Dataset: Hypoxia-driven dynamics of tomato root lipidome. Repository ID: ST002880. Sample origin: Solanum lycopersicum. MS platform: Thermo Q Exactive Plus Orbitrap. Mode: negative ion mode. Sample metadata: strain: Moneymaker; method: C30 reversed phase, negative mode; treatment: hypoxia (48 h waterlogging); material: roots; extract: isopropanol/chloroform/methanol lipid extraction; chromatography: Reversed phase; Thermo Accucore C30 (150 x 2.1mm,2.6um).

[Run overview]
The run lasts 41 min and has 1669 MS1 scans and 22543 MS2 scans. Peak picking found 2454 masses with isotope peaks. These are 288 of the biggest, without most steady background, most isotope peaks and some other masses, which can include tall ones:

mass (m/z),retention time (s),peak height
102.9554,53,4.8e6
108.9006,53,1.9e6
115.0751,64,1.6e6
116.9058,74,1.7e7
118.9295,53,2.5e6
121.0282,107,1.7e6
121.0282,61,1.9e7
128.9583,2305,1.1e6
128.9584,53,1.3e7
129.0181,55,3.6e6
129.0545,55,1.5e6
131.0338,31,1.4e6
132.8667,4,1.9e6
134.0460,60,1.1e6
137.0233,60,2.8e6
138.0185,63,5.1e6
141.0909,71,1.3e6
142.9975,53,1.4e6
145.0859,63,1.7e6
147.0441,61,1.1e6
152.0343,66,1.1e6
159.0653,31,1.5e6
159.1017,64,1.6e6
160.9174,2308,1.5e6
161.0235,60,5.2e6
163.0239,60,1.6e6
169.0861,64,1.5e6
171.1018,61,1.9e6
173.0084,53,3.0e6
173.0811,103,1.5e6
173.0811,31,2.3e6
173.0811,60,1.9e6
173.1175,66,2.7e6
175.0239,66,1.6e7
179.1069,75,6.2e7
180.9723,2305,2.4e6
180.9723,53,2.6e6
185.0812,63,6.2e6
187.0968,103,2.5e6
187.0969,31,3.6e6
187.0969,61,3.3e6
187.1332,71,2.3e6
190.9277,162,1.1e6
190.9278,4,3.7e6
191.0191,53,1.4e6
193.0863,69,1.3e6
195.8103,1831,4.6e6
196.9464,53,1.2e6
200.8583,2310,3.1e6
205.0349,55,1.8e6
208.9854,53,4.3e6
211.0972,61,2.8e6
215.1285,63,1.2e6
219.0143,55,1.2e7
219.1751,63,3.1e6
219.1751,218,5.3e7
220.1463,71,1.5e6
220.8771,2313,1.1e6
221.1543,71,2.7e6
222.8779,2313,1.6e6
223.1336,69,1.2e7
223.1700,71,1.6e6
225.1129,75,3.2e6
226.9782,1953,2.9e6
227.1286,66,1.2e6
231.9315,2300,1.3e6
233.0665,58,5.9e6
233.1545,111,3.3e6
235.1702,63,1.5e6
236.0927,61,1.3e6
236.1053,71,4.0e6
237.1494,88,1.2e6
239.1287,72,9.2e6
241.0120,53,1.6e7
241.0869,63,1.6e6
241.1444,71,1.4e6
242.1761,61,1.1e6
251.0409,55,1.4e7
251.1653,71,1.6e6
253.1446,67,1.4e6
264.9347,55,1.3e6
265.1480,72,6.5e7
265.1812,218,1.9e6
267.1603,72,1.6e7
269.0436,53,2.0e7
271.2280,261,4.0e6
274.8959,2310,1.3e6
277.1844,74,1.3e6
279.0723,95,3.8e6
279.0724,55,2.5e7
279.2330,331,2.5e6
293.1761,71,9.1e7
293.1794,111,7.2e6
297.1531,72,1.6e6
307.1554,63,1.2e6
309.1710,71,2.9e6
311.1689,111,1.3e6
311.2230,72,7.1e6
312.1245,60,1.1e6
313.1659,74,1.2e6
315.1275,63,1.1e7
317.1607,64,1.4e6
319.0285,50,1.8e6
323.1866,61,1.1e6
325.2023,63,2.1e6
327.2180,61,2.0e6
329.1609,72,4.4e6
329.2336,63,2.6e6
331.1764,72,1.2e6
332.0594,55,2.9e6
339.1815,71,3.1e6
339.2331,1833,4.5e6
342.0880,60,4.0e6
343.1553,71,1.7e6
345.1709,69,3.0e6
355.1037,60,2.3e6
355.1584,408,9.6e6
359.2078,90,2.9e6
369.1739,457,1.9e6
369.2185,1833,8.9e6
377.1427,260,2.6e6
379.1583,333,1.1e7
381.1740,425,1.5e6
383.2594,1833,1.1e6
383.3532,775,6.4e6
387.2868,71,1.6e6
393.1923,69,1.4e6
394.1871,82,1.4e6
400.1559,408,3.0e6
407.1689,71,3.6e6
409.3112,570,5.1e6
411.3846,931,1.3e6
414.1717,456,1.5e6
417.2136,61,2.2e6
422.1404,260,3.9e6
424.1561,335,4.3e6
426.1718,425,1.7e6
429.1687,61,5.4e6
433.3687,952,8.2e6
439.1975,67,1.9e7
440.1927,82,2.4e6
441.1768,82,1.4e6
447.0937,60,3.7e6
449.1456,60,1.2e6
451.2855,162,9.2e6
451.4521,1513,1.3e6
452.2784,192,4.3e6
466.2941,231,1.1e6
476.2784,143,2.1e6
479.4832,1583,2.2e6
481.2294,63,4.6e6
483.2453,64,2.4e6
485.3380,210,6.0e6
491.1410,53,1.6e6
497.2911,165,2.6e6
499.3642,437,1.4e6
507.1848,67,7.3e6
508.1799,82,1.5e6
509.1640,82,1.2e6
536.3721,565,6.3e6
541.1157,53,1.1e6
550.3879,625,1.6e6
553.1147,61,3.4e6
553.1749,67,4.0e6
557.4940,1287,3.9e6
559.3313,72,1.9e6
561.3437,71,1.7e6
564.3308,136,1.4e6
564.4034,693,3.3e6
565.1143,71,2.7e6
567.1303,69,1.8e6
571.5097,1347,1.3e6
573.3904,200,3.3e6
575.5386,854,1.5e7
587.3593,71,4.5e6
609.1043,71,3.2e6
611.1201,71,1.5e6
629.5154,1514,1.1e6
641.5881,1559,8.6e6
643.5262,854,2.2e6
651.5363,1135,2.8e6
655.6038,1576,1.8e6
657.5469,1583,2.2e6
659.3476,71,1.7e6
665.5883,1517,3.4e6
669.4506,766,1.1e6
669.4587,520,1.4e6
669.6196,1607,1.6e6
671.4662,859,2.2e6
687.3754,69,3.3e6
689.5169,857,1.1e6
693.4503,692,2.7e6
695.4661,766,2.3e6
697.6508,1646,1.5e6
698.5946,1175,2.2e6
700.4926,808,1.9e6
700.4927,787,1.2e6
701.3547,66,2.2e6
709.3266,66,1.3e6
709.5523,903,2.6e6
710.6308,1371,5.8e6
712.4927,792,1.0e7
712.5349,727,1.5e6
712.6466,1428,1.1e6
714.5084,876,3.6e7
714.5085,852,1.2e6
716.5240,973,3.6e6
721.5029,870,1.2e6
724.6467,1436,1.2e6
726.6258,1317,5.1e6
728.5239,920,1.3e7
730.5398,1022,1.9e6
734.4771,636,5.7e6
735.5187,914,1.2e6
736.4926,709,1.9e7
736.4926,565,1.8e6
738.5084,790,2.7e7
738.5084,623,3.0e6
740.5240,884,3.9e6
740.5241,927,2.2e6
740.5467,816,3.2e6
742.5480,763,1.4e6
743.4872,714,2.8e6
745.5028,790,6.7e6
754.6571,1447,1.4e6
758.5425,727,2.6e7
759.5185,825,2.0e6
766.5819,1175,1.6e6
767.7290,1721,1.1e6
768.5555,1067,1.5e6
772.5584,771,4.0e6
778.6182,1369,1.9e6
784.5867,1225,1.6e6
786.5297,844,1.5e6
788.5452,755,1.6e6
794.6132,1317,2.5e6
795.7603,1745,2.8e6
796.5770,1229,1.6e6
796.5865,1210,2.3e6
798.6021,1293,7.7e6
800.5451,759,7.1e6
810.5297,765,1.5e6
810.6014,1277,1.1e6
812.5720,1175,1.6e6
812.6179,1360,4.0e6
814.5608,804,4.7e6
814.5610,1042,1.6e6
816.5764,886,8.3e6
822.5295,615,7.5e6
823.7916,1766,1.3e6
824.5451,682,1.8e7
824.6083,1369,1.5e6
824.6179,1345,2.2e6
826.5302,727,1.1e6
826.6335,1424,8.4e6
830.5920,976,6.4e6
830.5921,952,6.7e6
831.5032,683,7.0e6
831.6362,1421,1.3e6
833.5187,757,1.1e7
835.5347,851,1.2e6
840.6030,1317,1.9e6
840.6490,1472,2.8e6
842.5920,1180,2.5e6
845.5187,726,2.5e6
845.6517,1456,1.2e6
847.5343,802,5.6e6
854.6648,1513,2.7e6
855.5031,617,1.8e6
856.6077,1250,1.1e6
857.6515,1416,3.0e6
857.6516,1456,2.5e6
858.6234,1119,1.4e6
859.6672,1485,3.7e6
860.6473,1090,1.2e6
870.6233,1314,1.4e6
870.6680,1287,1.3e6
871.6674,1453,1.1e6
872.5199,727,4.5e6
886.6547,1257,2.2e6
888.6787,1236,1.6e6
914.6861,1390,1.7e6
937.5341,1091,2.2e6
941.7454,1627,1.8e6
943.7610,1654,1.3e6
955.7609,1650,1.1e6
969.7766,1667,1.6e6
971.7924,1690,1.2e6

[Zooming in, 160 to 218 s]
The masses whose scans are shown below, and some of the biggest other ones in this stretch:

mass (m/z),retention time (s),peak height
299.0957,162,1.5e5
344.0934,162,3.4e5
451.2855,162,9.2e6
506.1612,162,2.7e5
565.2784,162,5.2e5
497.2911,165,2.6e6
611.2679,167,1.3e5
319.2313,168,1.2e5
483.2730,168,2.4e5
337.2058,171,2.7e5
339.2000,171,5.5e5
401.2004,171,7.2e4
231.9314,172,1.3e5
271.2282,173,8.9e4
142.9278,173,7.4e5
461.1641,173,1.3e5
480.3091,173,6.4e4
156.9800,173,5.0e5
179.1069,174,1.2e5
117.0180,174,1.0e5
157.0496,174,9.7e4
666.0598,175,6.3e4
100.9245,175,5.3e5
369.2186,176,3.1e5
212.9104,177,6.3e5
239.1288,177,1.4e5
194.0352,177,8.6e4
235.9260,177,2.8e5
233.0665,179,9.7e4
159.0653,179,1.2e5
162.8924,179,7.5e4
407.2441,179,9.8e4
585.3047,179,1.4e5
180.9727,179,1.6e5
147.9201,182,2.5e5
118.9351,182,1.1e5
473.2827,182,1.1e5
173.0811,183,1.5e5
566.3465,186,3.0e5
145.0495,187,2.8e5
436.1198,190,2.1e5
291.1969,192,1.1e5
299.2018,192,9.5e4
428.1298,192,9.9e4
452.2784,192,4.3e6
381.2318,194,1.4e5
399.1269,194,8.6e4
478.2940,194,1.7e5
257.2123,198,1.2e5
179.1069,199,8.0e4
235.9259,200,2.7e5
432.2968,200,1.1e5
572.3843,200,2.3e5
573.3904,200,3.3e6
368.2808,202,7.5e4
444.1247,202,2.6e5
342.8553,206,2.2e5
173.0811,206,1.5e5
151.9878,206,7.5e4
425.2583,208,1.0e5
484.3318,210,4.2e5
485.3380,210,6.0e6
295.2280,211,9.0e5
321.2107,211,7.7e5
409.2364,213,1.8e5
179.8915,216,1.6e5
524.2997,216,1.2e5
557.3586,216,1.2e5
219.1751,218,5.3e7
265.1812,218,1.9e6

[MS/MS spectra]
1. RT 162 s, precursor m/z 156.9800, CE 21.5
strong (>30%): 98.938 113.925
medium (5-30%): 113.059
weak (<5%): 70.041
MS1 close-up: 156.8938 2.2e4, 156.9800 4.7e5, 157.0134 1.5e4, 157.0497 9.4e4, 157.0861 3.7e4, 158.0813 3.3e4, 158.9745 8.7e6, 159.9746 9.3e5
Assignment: Likely inorganic or metal-containing ion.

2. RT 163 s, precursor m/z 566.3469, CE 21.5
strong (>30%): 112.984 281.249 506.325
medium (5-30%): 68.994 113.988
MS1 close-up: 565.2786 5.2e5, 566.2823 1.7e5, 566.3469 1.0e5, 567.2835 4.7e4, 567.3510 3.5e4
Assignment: Likely formula C26H52NO7P ([M+HCOO]-, ion C27H53NO9P-). Class: Glycerophospholipids. The spectrum may be mixed.
Fragment ions: m/z 281.249 C18H33O2-; m/z 506.325 C25H49NO7P-

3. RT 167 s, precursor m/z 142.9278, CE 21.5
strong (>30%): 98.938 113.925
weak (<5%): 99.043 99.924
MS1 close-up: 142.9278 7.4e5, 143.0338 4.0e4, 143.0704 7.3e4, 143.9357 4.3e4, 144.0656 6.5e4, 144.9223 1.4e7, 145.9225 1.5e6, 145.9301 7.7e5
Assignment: Likely inorganic or metal-containing ion.

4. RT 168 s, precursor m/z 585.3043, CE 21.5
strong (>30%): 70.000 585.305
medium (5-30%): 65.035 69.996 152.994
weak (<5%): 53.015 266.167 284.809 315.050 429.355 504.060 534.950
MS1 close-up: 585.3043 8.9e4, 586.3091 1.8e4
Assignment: Ion formula probably C26H50O12P-. A better scan would help confirm this.

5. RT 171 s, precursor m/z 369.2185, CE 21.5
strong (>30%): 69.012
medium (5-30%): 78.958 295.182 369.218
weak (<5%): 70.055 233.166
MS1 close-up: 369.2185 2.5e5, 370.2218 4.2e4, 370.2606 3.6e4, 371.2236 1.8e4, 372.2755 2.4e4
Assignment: Ion formula probably C22H29N2O3-. A better scan would help confirm this. Much of the strong signal is not assigned to this ion.

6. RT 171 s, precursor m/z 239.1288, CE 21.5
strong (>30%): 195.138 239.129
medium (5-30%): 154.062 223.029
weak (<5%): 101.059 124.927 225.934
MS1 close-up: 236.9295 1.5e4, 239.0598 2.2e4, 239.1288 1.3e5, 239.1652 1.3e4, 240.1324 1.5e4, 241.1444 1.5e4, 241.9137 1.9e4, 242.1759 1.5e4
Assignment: Losses from the precursor: CO2 to 195.138. Formula: undetermined. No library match.

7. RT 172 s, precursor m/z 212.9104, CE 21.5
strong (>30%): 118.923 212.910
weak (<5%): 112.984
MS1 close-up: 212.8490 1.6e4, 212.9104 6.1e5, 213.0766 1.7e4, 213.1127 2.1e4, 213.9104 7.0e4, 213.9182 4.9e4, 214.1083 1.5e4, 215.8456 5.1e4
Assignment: Likely inorganic or metal-containing ion.

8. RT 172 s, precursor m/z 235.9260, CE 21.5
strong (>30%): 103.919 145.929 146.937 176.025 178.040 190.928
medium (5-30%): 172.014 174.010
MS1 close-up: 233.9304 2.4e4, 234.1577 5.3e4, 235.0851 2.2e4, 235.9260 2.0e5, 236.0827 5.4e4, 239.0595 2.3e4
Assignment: Likely inorganic or metal-containing ion.

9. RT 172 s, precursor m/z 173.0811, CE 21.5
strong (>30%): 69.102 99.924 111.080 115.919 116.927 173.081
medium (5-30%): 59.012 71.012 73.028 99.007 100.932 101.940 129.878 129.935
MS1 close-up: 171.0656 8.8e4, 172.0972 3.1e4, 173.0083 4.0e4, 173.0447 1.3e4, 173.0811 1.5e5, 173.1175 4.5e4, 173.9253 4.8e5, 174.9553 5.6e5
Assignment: Likely inorganic or metal-containing ion.

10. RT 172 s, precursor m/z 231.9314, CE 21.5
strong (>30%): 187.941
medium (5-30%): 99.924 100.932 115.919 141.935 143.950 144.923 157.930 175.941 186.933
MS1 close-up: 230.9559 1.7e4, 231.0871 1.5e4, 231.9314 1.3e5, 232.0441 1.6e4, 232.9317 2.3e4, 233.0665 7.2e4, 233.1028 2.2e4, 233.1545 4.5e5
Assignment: Likely inorganic or metal-containing ion.

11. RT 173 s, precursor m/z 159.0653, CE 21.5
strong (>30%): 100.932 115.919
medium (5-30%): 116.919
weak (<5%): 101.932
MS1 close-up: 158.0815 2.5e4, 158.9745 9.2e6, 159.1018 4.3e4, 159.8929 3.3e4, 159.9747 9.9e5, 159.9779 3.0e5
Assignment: Likely inorganic or metal-containing ion. The spectrum may be mixed.

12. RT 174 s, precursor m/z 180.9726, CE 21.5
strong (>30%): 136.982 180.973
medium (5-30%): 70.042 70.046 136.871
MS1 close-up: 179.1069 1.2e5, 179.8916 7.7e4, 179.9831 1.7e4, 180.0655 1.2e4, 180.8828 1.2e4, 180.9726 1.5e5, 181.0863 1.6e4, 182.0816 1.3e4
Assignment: Likely inorganic or metal-containing ion.

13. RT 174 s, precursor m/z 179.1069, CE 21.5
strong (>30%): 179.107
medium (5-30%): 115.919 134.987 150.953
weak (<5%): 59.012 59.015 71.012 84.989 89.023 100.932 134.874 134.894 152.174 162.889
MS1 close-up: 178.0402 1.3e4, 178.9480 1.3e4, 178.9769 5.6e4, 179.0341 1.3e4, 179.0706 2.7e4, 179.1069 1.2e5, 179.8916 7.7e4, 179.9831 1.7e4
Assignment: Likely inorganic or metal-containing ion.

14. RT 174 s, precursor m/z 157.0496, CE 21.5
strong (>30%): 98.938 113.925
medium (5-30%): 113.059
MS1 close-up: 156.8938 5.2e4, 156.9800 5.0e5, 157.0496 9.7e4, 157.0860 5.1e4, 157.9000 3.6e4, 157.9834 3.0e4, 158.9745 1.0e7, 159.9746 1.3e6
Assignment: Likely inorganic or metal-containing ion. The spectrum may be mixed.

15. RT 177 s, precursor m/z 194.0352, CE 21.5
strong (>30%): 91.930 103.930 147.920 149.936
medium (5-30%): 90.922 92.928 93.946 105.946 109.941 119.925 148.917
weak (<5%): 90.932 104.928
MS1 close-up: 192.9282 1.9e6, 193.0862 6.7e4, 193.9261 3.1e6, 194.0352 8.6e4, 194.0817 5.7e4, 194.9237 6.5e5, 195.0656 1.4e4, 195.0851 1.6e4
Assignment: Likely inorganic or metal-containing ion. The spectrum may be mixed.

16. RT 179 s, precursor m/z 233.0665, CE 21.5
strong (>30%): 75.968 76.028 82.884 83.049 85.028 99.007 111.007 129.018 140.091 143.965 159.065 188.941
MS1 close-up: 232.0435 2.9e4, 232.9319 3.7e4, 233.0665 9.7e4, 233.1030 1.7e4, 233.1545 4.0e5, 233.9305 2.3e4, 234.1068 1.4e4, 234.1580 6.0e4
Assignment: Ion formula probably C9H13O7-. Another ion of the same compound would help confirm this. The spectrum may be mixed.

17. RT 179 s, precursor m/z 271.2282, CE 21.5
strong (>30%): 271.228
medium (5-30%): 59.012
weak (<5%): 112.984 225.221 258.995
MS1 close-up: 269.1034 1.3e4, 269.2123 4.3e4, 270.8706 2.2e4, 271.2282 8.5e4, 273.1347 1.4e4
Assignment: Ion formula probably C16H31O3-. A better scan would help confirm this.

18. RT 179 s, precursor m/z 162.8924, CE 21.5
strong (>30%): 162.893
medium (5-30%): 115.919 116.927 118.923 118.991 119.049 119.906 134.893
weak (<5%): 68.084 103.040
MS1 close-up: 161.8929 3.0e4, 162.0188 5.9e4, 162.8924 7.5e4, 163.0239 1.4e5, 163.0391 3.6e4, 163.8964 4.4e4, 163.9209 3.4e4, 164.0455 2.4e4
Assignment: Likely inorganic or metal-containing ion. The spectrum may be mixed.

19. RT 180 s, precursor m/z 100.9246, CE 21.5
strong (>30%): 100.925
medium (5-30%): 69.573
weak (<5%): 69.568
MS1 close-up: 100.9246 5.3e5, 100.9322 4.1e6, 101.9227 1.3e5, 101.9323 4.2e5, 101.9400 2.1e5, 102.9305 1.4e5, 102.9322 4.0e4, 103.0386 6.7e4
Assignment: Likely inorganic or metal-containing ion. A better scan would help confirm this. The spectrum may be mixed.

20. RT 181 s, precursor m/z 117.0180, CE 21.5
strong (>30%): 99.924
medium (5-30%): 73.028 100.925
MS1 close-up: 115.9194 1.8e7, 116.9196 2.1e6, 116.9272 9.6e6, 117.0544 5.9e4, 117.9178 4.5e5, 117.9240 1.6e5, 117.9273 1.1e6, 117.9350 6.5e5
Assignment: Likely inorganic or metal-containing ion. The spectrum may be mixed.

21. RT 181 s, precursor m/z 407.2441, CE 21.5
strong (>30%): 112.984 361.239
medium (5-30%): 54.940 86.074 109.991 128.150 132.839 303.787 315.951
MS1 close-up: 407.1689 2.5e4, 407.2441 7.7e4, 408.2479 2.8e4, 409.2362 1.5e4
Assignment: Ion formula probably C23H35O6-.
Fragment ions: m/z 361.239 C22H33O4-

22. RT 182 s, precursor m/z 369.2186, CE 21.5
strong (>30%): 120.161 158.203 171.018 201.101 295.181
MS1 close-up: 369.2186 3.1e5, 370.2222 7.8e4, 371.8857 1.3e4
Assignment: Ion formula probably C22H29N2O3-. A better scan would help confirm this.

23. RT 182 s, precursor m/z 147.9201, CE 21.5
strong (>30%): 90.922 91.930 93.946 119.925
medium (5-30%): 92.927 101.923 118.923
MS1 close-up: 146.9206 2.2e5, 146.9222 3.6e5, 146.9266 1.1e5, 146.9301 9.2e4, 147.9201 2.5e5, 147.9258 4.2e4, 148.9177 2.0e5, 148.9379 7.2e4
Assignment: Likely inorganic or metal-containing ion.

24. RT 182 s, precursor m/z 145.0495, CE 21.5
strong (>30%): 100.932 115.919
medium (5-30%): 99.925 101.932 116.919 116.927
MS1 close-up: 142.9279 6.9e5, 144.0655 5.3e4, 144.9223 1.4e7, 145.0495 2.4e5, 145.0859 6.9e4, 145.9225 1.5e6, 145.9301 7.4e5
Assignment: Likely inorganic or metal-containing ion. The spectrum may be mixed.

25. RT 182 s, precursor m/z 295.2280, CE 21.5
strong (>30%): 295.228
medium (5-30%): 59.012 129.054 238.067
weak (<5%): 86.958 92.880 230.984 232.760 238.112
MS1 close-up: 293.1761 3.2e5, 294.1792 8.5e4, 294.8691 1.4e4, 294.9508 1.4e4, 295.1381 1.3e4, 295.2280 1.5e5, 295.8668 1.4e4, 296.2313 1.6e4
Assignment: Ion formula probably C18H31O3-. A better scan would help confirm this.

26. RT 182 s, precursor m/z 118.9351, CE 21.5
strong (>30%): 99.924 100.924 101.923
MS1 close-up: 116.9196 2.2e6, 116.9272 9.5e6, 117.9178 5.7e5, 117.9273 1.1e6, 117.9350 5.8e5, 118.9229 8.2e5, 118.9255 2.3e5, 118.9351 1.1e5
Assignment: Likely inorganic or metal-containing ion. A better scan would help confirm this. The spectrum may be mixed.

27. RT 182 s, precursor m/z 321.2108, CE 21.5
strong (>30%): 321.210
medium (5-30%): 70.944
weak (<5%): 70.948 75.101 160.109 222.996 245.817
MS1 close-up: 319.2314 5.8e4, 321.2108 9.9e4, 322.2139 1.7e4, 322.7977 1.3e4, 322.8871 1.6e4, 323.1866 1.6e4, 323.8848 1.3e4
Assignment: Ion formula probably C16H33O4S-. A better scan would help confirm this.

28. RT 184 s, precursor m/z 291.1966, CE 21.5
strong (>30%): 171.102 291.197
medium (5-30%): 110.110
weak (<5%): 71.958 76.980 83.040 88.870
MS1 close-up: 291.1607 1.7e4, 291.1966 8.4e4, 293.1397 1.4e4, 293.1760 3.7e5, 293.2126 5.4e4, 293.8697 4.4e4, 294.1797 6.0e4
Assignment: Likely formula C18H28O3 ([M-H]-, ion C18H27O3-). A better scan would help confirm this.
Fragment ions: m/z 171.102 C9H15O3-; m/z 291.197 C18H27O3- (precursor)

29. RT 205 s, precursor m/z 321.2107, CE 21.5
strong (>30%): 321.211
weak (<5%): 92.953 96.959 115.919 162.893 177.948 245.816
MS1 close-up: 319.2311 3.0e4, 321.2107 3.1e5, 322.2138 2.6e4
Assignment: Ion formula probably C16H33O4S-. A better scan would help confirm this.

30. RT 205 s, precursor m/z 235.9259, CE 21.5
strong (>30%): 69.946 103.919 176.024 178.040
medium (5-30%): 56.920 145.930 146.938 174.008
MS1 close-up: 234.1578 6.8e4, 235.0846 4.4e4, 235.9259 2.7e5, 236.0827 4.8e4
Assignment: Likely inorganic or metal-containing ion.

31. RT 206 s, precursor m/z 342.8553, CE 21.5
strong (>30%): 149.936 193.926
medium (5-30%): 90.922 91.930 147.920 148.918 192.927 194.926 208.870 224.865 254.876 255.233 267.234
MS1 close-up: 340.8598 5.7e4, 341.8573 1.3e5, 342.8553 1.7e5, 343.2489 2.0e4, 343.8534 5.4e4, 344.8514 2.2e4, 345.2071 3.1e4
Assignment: Likely inorganic or metal-containing ion.

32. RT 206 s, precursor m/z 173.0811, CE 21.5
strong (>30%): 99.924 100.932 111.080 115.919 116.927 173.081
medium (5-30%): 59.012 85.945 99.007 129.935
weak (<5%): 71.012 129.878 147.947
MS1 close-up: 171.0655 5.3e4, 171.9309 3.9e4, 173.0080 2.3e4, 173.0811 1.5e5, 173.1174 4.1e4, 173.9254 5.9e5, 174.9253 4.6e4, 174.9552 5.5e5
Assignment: Likely inorganic or metal-containing ion.

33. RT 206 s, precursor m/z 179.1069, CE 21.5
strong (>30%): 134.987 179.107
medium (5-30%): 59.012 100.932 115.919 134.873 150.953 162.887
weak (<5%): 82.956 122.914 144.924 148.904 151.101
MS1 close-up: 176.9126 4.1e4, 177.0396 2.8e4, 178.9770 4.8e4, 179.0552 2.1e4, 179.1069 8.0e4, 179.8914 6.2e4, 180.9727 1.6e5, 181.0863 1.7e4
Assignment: Likely inorganic or metal-containing ion.

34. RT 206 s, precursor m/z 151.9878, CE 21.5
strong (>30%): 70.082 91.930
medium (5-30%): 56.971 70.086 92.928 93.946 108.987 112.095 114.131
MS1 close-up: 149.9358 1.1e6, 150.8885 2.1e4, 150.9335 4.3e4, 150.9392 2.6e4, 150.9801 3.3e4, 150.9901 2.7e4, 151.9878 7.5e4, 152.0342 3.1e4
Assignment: Likely inorganic or metal-containing ion. A better scan would help confirm this.

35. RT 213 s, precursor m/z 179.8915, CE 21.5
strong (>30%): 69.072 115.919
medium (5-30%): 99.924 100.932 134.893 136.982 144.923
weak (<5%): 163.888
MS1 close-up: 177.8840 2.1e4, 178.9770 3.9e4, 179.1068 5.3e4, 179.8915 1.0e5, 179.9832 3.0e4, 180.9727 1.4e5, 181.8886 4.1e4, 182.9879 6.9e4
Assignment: Likely inorganic or metal-containing ion.

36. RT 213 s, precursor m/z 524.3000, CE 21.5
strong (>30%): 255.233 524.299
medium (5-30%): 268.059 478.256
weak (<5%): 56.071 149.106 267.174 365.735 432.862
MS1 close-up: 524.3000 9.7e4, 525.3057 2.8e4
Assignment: The ion is C24H47NO9P-.
Fragment ions: m/z 255.233 C16H31O2-; m/z 267.174 C12H28O4P-; m/z 268.059 C8H15NO7P-; m/z 524.299 C24H47NO9P- (precursor)

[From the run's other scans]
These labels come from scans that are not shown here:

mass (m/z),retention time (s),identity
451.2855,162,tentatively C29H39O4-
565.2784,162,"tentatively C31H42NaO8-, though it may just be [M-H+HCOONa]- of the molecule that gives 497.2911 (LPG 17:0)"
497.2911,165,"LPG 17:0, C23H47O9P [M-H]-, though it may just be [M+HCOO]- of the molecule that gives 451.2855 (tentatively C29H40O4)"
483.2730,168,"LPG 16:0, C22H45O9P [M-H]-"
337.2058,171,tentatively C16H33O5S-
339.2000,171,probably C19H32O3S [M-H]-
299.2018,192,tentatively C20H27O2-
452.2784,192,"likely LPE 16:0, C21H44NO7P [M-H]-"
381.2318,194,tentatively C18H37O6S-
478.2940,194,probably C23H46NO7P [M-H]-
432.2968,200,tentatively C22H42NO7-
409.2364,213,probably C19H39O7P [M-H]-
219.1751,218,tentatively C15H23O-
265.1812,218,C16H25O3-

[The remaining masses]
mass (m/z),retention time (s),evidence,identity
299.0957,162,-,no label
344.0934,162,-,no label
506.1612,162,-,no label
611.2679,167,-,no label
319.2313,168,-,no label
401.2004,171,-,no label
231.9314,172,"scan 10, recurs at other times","probably an inorganic or metal-containing ion (perhaps background, or a peak's tail)"
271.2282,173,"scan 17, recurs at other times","tentatively C16H31O3- (perhaps background, or a peak's tail)"
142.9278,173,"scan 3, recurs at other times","probably an inorganic or metal-containing ion (perhaps background, or a peak's tail)"
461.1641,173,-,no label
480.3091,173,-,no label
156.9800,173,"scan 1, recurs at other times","probably an inorganic or metal-containing ion (perhaps background, or a peak's tail)"
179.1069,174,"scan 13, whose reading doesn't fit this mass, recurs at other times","no label (perhaps background, or a peak's tail)"
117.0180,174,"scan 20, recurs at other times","probably an inorganic or metal-containing ion (perhaps background, or a peak's tail)"
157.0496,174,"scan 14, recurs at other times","probably an inorganic or metal-containing ion (perhaps background, or a peak's tail)"
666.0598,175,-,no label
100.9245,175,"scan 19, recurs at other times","probably an inorganic or metal-containing ion (perhaps background, or a peak's tail)"
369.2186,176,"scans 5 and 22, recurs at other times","tentatively C22H29N2O3- (the spectrum may be mixed) (perhaps background, or a peak's tail)"
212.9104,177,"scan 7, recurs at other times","probably an inorganic or metal-containing ion (perhaps background, or a peak's tail)"
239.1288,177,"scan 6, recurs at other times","no label (perhaps background, or a peak's tail)"
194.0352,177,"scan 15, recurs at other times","probably an inorganic or metal-containing ion (perhaps background, or a peak's tail)"
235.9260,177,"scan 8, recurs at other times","probably an inorganic or metal-containing ion (perhaps background, or a peak's tail)"
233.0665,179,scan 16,tentatively C9H13O7- (the spectrum may be mixed)
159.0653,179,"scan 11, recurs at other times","probably an inorganic or metal-containing ion (perhaps background, or a peak's tail)"
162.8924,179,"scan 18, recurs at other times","probably an inorganic or metal-containing ion (perhaps background, or a peak's tail)"
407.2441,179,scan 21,tentatively C23H35O6-
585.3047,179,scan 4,tentatively C26H50O12P-
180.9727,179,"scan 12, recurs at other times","probably an inorganic or metal-containing ion (perhaps background, or a peak's tail)"
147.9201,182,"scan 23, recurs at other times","probably an inorganic or metal-containing ion (perhaps background, or a peak's tail)"
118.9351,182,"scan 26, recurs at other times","probably an inorganic or metal-containing ion (perhaps background, or a peak's tail)"
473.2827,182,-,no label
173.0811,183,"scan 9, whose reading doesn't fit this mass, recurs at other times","no label (perhaps background, or a peak's tail)"
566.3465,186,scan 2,probably C26H52NO7P [M+HCOO]- (the spectrum may be mixed)
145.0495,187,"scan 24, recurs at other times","probably an inorganic or metal-containing ion (perhaps background, or a peak's tail)"
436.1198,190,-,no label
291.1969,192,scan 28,probably C18H28O3 [M-H]-
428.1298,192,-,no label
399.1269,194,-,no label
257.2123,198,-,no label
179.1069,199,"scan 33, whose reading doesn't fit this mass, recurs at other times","no label (perhaps background, or a peak's tail)"
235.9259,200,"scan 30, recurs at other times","probably an inorganic or metal-containing ion (perhaps background, or a peak's tail)"
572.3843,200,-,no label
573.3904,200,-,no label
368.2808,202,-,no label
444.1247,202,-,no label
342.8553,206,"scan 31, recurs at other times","probably an inorganic or metal-containing ion (perhaps background, or a peak's tail)"
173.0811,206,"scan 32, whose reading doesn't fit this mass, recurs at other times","no label (perhaps background, or a peak's tail)"
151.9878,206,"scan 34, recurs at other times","probably an inorganic or metal-containing ion (perhaps background, or a peak's tail)"
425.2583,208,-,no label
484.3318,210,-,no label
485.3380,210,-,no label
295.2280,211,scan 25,tentatively C18H31O3-
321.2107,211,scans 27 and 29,tentatively C16H33O4S-
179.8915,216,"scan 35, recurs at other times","probably an inorganic or metal-containing ion (perhaps background, or a peak's tail)"
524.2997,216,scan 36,C24H47NO9P-
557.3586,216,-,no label